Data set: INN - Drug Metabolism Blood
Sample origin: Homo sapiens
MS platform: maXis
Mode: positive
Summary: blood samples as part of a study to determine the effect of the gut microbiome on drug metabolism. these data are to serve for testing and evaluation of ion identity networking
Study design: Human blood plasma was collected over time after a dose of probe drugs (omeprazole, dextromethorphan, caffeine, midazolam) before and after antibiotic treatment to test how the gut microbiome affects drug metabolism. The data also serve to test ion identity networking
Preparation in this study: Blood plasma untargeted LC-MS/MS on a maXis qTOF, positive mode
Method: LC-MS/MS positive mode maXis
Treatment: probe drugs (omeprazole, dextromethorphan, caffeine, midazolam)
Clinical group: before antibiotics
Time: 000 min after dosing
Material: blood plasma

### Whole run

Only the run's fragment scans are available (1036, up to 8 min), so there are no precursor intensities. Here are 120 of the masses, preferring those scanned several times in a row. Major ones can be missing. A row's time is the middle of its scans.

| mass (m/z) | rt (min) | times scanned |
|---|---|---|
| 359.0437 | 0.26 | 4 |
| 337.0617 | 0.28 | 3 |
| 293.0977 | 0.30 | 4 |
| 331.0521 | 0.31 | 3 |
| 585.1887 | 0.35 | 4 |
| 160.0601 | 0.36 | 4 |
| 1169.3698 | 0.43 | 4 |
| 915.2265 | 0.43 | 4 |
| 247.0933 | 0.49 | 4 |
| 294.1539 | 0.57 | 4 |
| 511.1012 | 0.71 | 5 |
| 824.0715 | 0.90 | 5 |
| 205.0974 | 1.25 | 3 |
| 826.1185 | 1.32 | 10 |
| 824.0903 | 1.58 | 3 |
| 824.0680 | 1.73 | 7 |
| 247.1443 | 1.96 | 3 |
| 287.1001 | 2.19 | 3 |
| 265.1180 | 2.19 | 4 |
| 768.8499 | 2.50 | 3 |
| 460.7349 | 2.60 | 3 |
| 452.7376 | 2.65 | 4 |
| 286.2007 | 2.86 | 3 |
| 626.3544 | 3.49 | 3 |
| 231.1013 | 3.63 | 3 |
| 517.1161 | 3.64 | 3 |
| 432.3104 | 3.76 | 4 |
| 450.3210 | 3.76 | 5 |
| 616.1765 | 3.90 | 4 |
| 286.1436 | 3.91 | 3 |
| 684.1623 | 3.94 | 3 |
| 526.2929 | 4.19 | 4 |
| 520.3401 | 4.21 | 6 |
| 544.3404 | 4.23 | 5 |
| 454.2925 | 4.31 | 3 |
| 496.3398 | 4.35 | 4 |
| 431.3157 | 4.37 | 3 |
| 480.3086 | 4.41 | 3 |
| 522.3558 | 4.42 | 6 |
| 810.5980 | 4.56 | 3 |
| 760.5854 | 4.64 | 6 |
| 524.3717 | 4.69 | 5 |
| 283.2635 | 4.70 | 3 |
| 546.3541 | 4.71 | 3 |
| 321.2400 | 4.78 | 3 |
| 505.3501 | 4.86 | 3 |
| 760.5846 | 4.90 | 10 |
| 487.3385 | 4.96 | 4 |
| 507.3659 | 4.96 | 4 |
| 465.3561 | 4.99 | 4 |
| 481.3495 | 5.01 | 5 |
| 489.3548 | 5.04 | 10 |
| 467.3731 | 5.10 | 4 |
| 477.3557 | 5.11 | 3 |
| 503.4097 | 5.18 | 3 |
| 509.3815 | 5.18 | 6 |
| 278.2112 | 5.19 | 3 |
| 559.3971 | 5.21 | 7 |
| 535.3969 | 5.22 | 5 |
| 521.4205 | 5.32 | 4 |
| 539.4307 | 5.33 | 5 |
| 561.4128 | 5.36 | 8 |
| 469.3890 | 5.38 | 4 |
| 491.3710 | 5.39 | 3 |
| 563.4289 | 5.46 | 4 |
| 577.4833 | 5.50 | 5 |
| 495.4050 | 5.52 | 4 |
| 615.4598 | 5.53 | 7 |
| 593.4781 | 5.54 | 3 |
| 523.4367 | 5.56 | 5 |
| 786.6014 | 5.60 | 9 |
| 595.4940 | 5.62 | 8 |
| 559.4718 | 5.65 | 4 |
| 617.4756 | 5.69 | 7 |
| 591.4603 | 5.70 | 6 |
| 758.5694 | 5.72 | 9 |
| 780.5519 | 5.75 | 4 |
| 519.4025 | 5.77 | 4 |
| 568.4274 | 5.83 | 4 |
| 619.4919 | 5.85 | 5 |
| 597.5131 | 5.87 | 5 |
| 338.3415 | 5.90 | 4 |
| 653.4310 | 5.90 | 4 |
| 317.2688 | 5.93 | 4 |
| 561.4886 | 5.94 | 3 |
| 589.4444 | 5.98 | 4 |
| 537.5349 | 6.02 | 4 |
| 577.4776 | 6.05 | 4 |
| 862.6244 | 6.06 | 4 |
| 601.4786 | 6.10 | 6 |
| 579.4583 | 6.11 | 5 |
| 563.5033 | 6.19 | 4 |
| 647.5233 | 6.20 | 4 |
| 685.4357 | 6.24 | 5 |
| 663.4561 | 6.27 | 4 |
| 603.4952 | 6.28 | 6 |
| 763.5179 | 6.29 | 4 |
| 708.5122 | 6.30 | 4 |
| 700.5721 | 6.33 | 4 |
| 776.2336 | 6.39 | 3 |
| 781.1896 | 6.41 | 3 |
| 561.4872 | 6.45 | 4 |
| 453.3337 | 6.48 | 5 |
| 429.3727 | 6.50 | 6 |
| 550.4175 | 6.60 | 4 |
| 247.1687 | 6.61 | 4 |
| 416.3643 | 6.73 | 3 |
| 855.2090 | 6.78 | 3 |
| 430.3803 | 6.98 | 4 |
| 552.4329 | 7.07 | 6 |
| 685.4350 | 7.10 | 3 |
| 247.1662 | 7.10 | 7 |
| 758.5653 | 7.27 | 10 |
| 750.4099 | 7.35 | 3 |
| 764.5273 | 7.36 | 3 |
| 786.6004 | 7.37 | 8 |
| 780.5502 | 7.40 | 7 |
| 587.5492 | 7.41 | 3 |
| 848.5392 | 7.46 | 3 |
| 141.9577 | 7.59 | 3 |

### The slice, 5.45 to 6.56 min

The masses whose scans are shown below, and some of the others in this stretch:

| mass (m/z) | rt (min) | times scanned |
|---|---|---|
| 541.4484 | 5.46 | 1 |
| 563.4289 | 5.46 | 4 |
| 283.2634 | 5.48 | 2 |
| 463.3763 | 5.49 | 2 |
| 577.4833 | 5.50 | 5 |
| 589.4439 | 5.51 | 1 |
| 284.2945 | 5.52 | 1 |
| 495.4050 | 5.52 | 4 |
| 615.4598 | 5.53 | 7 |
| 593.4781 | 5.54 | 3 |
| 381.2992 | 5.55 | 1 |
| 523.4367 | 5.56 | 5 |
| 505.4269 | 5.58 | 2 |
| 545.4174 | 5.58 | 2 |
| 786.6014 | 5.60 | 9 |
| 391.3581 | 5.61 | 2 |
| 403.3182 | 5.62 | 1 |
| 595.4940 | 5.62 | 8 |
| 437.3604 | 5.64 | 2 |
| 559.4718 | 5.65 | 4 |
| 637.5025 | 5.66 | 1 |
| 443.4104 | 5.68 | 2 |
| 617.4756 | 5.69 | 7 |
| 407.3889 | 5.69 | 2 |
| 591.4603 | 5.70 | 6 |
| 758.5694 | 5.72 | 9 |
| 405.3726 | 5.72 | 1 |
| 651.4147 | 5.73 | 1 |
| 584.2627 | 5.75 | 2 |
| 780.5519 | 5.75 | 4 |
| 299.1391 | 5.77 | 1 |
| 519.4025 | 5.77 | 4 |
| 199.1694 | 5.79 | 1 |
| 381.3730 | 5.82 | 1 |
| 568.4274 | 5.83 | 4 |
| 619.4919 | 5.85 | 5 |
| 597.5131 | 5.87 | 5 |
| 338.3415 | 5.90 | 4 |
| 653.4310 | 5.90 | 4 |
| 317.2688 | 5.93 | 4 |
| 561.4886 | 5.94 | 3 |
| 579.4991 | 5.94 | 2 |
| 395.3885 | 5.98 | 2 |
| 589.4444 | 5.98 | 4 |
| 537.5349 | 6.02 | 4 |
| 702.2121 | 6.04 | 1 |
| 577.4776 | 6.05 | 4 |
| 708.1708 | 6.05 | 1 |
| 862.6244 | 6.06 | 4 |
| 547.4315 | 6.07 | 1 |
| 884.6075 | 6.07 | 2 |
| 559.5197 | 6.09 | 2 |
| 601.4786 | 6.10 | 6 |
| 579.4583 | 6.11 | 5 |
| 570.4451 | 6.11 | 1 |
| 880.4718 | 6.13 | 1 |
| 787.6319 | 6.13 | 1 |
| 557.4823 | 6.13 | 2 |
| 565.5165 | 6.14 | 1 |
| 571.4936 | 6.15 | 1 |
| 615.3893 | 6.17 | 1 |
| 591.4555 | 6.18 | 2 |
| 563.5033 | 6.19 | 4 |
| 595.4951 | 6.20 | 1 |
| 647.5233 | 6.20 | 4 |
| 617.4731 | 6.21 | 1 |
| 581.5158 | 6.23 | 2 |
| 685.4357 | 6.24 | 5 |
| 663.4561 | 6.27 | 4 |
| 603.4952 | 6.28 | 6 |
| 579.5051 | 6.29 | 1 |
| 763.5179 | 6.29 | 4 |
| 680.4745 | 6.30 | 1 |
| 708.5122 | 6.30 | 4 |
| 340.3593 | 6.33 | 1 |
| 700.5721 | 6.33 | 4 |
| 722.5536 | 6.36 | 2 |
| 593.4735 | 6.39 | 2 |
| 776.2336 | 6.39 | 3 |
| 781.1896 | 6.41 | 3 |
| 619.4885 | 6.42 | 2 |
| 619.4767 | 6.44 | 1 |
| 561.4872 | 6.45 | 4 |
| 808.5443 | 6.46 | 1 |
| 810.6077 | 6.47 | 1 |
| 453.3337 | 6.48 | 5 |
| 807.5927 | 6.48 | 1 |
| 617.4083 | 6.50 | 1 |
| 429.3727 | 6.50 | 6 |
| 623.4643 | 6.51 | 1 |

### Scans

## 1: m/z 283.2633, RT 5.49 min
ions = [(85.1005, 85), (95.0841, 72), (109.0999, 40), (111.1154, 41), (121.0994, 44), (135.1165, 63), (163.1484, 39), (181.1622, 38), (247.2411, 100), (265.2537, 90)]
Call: Ion formula C18H35O2+; adduct and structure open.

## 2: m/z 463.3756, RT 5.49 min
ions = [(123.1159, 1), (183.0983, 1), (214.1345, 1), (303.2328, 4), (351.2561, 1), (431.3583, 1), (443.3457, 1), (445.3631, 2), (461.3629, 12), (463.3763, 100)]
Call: Tentative composition C29H51O4+. A better scan would help confirm this.

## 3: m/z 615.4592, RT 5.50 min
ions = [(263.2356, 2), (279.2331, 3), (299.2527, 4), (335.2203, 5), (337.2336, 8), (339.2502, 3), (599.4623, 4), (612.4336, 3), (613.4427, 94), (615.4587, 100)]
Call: Ion C36H64NaO6+, likely [M+Na]+ of C36H64O6; structure open.

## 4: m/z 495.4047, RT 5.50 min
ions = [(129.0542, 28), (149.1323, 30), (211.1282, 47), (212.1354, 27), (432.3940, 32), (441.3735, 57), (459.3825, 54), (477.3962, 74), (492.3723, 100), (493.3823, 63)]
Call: Tentative composition C30H55O5+.

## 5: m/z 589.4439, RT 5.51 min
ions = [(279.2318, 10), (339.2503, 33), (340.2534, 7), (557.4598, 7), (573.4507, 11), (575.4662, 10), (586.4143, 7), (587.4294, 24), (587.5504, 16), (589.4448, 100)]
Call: No confident match or formula.

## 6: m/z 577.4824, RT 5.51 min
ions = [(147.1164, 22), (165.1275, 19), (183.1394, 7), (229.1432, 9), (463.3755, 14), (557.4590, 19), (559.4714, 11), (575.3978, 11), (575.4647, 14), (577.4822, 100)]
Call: Tentative composition C36H65O5+.

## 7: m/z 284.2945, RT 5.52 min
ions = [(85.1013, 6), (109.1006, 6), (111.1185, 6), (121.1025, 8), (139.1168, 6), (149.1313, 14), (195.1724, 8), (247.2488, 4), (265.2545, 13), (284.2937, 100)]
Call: Tentative composition C18H38NO+.

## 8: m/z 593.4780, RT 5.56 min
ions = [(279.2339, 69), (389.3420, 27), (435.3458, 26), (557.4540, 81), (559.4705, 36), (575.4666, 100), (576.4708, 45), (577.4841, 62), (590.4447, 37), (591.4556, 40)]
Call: Elutes with scan 3, and together they fit one molecule, C36H64O6, as [M+Na]+ there and [M+H]+ here. That would make the ion C36H65O6+.
Assigned peaks:
  m/z 575.4666 C36H63O5+
  m/z 557.4540 C36H61O4+
  m/z 435.3458 C27H47O4+
  m/z 389.3420 C26H45O2+

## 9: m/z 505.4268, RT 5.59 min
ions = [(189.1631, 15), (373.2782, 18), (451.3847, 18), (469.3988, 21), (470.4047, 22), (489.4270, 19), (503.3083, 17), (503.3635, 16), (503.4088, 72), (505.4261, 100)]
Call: Unknown.

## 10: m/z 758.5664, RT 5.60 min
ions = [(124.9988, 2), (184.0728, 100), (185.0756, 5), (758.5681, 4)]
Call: A weak lead: PC 34:2, C42H80NO8P, [M+H]+. (p = 0.54).
Assigned peaks:
  m/z 758.5681 C42H81NO8P+ (precursor)
  m/z 184.0728 C5H15NO4P+

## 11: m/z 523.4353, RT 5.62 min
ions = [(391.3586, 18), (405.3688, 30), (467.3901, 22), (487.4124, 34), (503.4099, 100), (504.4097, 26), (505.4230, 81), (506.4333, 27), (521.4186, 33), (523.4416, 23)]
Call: Tentative composition C32H59O5+. Another ion of the same compound would help confirm this.

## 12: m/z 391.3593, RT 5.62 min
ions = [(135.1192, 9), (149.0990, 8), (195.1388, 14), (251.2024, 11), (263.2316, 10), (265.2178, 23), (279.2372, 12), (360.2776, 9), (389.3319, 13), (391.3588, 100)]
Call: Not annotated.

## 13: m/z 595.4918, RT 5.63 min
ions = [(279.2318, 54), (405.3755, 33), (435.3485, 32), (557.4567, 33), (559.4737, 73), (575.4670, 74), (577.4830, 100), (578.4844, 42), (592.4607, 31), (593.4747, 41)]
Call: Tentative composition C36H67O6+. A better scan would help confirm this.

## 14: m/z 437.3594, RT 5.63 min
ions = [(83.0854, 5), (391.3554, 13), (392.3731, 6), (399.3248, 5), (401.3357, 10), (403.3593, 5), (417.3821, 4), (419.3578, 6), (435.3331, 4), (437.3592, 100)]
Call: Tentative composition C25H50NaO4+.

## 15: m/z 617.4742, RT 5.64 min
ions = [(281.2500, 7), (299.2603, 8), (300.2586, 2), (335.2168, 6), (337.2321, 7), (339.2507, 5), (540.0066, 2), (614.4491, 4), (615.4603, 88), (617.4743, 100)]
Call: Ion C36H66NaO6+, likely [M+Na]+ of C36H66O6; structure open.

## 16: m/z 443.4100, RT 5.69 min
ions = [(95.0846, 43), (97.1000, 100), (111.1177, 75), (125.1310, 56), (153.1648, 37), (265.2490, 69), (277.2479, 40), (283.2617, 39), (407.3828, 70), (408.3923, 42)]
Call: Tentative composition C27H55O4+.

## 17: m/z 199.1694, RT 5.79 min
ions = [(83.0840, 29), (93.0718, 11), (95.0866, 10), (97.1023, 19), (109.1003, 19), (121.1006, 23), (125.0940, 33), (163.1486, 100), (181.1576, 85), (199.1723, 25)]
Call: Ion formula C12H23O2+; adduct and structure open. A better scan would help confirm this.

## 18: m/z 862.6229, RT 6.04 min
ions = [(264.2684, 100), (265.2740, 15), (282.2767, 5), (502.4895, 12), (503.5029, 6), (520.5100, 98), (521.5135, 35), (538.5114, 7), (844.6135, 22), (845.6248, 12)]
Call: Level 3: C46H87NO13 | [M+H]+ | Hex2Cer 18:1;O2/16:0 or isomer.
Assigned peaks:
  m/z 844.6135 C46H86NO12+
  m/z 520.5100 C34H66NO2+
  m/z 282.2767 C18H36NO+
  m/z 264.2684 C18H34N+

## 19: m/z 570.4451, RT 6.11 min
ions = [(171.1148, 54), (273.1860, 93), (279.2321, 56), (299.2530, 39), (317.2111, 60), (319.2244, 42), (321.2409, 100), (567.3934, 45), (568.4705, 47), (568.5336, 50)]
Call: Unassigned.

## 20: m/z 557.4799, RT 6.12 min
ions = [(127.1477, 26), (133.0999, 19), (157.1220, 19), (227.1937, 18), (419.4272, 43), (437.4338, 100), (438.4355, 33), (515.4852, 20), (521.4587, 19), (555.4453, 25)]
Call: Precursor loses 2 H2O to 521.4587. Fragments with one fitting formula: 157.1220 C9H17O2+, 133.0999 C10H13+, 127.1477 C9H19+.

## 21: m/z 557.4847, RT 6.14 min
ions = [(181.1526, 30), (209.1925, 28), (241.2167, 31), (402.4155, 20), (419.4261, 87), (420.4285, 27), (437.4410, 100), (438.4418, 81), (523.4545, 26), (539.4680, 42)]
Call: Unknown.

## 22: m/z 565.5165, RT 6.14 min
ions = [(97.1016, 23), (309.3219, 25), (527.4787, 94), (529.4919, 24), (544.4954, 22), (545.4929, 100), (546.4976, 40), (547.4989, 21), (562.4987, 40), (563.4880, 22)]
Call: Tentative composition C36H69O4+. A better scan would help confirm this.

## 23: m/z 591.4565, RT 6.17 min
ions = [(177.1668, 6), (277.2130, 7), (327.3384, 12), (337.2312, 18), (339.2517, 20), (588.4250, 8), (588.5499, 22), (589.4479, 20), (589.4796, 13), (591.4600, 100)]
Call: Unassigned.

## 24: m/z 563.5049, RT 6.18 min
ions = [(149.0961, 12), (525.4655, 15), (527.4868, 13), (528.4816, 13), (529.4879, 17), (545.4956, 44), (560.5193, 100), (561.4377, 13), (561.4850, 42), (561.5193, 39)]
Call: Tentative composition C36H67O4+. A better scan would help confirm this. Some main peaks are unassigned, so the spectrum may be mixed.

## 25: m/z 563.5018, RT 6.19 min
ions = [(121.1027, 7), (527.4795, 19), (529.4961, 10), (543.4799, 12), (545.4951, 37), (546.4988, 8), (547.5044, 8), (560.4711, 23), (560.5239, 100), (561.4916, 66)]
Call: Tentative composition C36H67O4+.

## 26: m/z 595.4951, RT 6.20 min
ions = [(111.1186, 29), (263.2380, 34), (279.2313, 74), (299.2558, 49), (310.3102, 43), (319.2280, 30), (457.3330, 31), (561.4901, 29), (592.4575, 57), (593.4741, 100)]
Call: Unassigned.

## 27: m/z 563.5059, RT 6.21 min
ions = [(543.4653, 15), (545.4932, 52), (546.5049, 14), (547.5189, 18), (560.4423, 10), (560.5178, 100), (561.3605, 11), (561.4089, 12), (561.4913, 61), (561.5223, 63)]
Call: Tentative composition C36H67O4+. A better scan would help confirm this. Some main peaks are unassigned, so the spectrum may be mixed.

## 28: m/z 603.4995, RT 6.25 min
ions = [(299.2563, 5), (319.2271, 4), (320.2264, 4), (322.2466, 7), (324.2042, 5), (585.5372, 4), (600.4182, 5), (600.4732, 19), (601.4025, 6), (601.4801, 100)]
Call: Tentative composition C38H67O5+.

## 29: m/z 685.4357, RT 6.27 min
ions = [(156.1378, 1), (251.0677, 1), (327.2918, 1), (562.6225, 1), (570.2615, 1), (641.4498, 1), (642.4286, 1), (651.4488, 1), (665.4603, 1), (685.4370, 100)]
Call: Ion formula C42H63NaO4P+; adduct and structure open. Another ion of the same compound would help confirm this.

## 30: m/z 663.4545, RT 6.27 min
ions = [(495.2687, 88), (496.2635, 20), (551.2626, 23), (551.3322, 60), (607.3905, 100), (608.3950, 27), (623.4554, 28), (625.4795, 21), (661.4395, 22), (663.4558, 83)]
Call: Tentatively Tris(2,4-di-tert-butylphenyl)phosphate, CC(C)(C)c1ccc(OP(=O)(Oc2ccc(C(C)(C)C)cc2C(C)(C)C)Oc2ccc(C(C)(C)C)cc2C(C)(C)C)c(C(C)(C)C)c1 or a related isomer (C42H63O4P, [M+H]+).

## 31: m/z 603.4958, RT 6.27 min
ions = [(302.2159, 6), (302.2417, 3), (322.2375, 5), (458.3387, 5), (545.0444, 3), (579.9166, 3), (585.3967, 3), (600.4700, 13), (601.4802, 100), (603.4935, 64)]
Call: Tentative composition C38H67O5+.

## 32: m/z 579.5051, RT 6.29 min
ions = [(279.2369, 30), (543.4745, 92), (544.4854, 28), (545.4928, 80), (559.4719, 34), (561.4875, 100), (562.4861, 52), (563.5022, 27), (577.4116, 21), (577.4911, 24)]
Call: No annotation.

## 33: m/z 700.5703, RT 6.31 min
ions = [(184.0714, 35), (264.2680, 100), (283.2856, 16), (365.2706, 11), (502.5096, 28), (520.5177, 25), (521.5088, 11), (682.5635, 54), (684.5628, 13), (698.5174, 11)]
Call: Level 3: HexCer 18:1;O2/16:0 | C40H77NO8 | [M+H]+.
Assigned peaks:
  m/z 521.5088 C38H65+
  m/z 365.2706 C25H35NO+•
  m/z 264.2680 C18H34N+

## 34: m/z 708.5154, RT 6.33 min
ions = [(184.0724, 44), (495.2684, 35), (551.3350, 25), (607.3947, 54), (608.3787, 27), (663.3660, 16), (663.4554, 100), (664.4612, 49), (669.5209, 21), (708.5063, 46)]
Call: Candidate ion formulas, none certain: C37H75NO9P+, score 0.34. Precursor loses C2H7N to 663.4554.

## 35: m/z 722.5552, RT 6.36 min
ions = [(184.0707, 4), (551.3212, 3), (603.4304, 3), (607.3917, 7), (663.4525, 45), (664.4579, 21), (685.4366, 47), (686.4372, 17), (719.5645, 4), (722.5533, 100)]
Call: Appears at about the same time as scan 33, and together they fit one molecule, C40H77NO8, as [M+H]+ there and [M+Na]+ here. The ion is then C40H77NNaO8+.

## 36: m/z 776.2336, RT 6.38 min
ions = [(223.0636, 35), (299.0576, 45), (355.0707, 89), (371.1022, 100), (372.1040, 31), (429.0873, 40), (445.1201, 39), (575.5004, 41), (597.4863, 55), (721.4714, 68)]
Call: Likely siloxane background ion. A better scan would help confirm this. (p = 0.93)

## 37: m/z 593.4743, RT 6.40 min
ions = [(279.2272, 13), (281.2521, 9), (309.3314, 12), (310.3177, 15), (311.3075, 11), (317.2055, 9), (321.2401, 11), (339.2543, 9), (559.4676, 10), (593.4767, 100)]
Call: Tentative composition C36H65O6+. The call may need more than this one scan.

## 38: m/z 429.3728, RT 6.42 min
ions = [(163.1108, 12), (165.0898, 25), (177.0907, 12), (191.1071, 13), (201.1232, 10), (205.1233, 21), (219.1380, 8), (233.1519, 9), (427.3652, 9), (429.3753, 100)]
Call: No confident match or formula.

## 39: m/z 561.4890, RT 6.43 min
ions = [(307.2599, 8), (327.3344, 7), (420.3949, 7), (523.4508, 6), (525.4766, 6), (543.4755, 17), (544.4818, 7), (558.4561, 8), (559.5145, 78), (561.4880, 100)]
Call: Tentative composition C36H65O4+. A better scan would help confirm this.

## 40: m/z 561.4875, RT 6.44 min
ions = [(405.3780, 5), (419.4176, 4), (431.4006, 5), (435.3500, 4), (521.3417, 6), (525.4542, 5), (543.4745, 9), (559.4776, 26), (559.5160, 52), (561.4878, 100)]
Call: Tentative composition C36H65O4+. A better scan would help confirm this.

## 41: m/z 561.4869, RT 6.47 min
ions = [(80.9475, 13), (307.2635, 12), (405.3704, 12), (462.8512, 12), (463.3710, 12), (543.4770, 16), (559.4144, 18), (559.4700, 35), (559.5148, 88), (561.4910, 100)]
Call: Precursor loses H2O to 543.4770.

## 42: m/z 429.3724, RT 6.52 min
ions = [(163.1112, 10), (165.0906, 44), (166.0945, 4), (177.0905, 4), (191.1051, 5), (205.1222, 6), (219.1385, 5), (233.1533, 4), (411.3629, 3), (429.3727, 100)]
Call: Ion formula C29H49O2+; adduct and structure open. (p = 0.99). Likely class: Prenol lipids.
Assigned peaks:
  m/z 429.3727 C29H49O2+ (precursor)
  m/z 411.3629 C29H47O+
  m/z 233.1533 C15H21O2+
  m/z 219.1385 C14H19O2+
  m/z 205.1222 C13H17O2+
  m/z 191.1051 C12H15O2+
  m/z 177.0905 C11H13O2+
  m/z 165.0906 C10H13O2+
  m/z 163.1112 C11H15O+

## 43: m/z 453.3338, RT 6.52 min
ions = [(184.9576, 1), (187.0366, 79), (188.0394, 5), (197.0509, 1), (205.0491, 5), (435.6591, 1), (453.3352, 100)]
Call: Tentative composition C28H46NaO3+. (p = 0.58).
Assigned peaks:
  m/z 453.3352 C28H46NaO3+ (precursor)
  m/z 187.0366 C9H8NaO3+
Chance of each structure for C28H46O3 [M+Na]+:
  0.11 Cc1c(O)cc2c(c1C=O)OC(C)(CCCC(C)CCCC(C)CCCC(C)C)CC2
  0.10 Cc1cc(O)c(C=O)c2c1OC(C)(CCCC(C)CCCC(C)CCCC(C)C)CC2
  0.06 CC(=O)c1c(O)ccc2c1OC(C)(CCCC(C)CCCC(C)CCCC(C)C)CC2
  0.04 CC(=O)c1cc2c(cc1O)OC(C)(CCCC(C)CCCC(C)CCCC(C)C)CC2
  0.69 not listed

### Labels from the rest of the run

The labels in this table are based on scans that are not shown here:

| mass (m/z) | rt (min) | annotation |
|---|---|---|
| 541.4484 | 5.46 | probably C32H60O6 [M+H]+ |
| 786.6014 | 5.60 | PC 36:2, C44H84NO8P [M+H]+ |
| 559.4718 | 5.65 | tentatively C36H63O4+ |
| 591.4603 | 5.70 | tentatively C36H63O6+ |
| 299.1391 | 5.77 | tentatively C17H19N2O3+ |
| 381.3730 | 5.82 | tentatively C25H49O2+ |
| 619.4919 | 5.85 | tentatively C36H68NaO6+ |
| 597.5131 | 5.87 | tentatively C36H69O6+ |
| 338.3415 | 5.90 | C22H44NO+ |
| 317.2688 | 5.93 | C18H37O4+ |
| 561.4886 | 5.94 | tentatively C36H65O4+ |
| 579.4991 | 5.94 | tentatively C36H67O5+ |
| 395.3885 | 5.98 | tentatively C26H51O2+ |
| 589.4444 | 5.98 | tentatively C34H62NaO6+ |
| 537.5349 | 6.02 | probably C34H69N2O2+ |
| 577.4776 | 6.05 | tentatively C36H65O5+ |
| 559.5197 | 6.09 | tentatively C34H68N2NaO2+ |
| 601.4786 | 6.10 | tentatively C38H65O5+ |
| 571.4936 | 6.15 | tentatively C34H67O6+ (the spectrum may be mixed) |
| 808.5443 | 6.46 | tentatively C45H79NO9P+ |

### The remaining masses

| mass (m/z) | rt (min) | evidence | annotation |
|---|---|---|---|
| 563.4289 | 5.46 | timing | probably [M+Na]+ of the molecule that gives 541.4484 (C32H60O6) |
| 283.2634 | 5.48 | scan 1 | probably C18H35O2+ |
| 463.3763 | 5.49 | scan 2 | tentatively C29H51O4+ |
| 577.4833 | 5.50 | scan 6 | tentatively C36H65O5+ |
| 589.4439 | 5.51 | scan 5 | unlabelled |
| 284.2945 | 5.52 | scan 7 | tentatively C18H38NO+ |
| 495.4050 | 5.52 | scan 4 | tentatively C30H55O5+ |
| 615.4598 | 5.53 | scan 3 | probably C36H64O6 [M+Na]+ |
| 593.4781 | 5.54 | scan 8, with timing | probably [M+H]+ of the molecule that gives 615.4598 (C36H64O6) |
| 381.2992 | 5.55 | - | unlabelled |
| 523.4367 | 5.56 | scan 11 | tentatively C32H59O5+ |
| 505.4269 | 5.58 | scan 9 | unlabelled |
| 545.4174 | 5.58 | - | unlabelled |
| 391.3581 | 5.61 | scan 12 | unlabelled |
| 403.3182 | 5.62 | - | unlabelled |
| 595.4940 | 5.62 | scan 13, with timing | probably [M+H]+ of the molecule that gives 617.4756 (C36H66O6) |
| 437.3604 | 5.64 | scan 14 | tentatively C25H50NaO4+ |
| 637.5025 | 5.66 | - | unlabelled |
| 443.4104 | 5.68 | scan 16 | tentatively C27H55O4+ |
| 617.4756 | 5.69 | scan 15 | probably C36H66O6 [M+Na]+ |
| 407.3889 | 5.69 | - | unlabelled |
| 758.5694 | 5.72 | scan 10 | tentatively PC 34:2, C42H80NO8P [M+H]+ |
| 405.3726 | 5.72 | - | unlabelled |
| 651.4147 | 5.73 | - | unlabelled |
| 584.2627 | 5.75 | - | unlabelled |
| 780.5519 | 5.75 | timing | probably [M+Na]+ of the molecule that gives 758.5694 (tentatively PC 34:2) |
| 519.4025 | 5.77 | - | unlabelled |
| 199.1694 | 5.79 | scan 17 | probably C12H23O2+ |
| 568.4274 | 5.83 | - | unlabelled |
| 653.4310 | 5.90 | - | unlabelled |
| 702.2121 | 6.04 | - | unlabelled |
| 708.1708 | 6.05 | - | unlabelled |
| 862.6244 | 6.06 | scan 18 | tentatively Hex2Cer 18:1;O2/16:0 or an isomer, C46H87NO13 [M+H]+ |
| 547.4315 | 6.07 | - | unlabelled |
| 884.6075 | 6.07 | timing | probably [M+Na]+ of the molecule that gives 862.6244 (tentatively Hex2Cer 18:1;O2/16:0 or an isomer) |
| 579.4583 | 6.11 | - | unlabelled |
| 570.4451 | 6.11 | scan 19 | unlabelled |
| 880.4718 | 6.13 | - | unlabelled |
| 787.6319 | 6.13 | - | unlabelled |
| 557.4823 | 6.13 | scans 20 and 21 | unlabelled |
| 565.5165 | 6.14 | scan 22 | tentatively C36H69O4+ |
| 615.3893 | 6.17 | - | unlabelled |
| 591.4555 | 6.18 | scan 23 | unlabelled |
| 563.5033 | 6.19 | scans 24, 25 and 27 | tentatively C36H67O4+ (the spectrum may be mixed) |
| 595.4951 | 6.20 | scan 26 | unlabelled |
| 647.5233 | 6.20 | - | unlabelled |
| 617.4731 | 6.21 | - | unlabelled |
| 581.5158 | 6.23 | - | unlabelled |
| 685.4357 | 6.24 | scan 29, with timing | probably [M+Na]+ of the molecule that gives 663.4561 (tentatively Tris(2,4-di-tert-butylphenyl)phosphate or an isomer), usually a lab contaminant |
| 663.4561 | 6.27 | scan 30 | tentatively Tris(2,4-di-tert-butylphenyl)phosphate or an isomer, C42H63O4P [M+H]+, usually a lab contaminant |
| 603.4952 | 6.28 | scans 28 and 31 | tentatively C38H67O5+ |
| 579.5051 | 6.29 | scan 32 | unlabelled |
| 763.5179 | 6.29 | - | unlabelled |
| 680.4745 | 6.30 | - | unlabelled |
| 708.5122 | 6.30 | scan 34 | unlabelled |
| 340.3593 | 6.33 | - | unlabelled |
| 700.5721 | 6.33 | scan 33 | HexCer 18:1;O2/16:0, C40H77NO8 [M+H]+ |
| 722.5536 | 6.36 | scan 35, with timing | probably [M+Na]+ of the molecule that gives 700.5721 (HexCer 18:1;O2/16:0) |
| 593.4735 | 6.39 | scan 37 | tentatively C36H65O6+ |
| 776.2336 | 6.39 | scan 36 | probably a siloxane background ion |
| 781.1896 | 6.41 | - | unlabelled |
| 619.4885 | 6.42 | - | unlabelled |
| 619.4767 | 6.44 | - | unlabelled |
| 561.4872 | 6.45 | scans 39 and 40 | tentatively C36H65O4+ |
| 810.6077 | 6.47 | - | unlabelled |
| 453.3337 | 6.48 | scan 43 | tentatively C28H46NaO3+ |
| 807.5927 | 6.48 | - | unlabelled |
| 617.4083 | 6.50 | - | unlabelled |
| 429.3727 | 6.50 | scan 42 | C29H49O2+ |
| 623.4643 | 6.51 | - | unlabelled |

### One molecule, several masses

- At 5.46 min, 2 masses probably come from one molecule, C32H60O6: 541.4484 [M+H]+ and 563.4289 [M+Na]+.
- At 5.53 min, 2 masses probably come from one molecule, C36H64O6: 615.4598 [M+Na]+ and 593.4781 [M+H]+.
- At 5.69 min, 2 masses probably come from one molecule, C36H66O6: 617.4756 [M+Na]+ and 595.4940 [M+H]+.
- At 5.72 min, 2 masses probably come from one molecule, tentatively PC 34:2 (C42H80NO8P): 758.5694 [M+H]+ and 780.5519 [M+Na]+.
- At 6.06 min, 2 masses probably come from one molecule, tentatively Hex2Cer 18:1;O2/16:0 or an isomer (C46H87NO13): 862.6244 [M+H]+ and 884.6075 [M+Na]+.
- At 6.27 min, 2 masses probably come from one molecule, tentatively Tris(2,4-di-tert-butylphenyl)phosphate or an isomer (C42H63O4P), usually a lab contaminant: 663.4561 [M+H]+ and 685.4357 [M+Na]+.
- At 6.33 min, 2 masses probably come from one molecule, HexCer 18:1;O2/16:0 (C40H77NO8): 700.5721 [M+H]+ and 722.5536 [M+Na]+.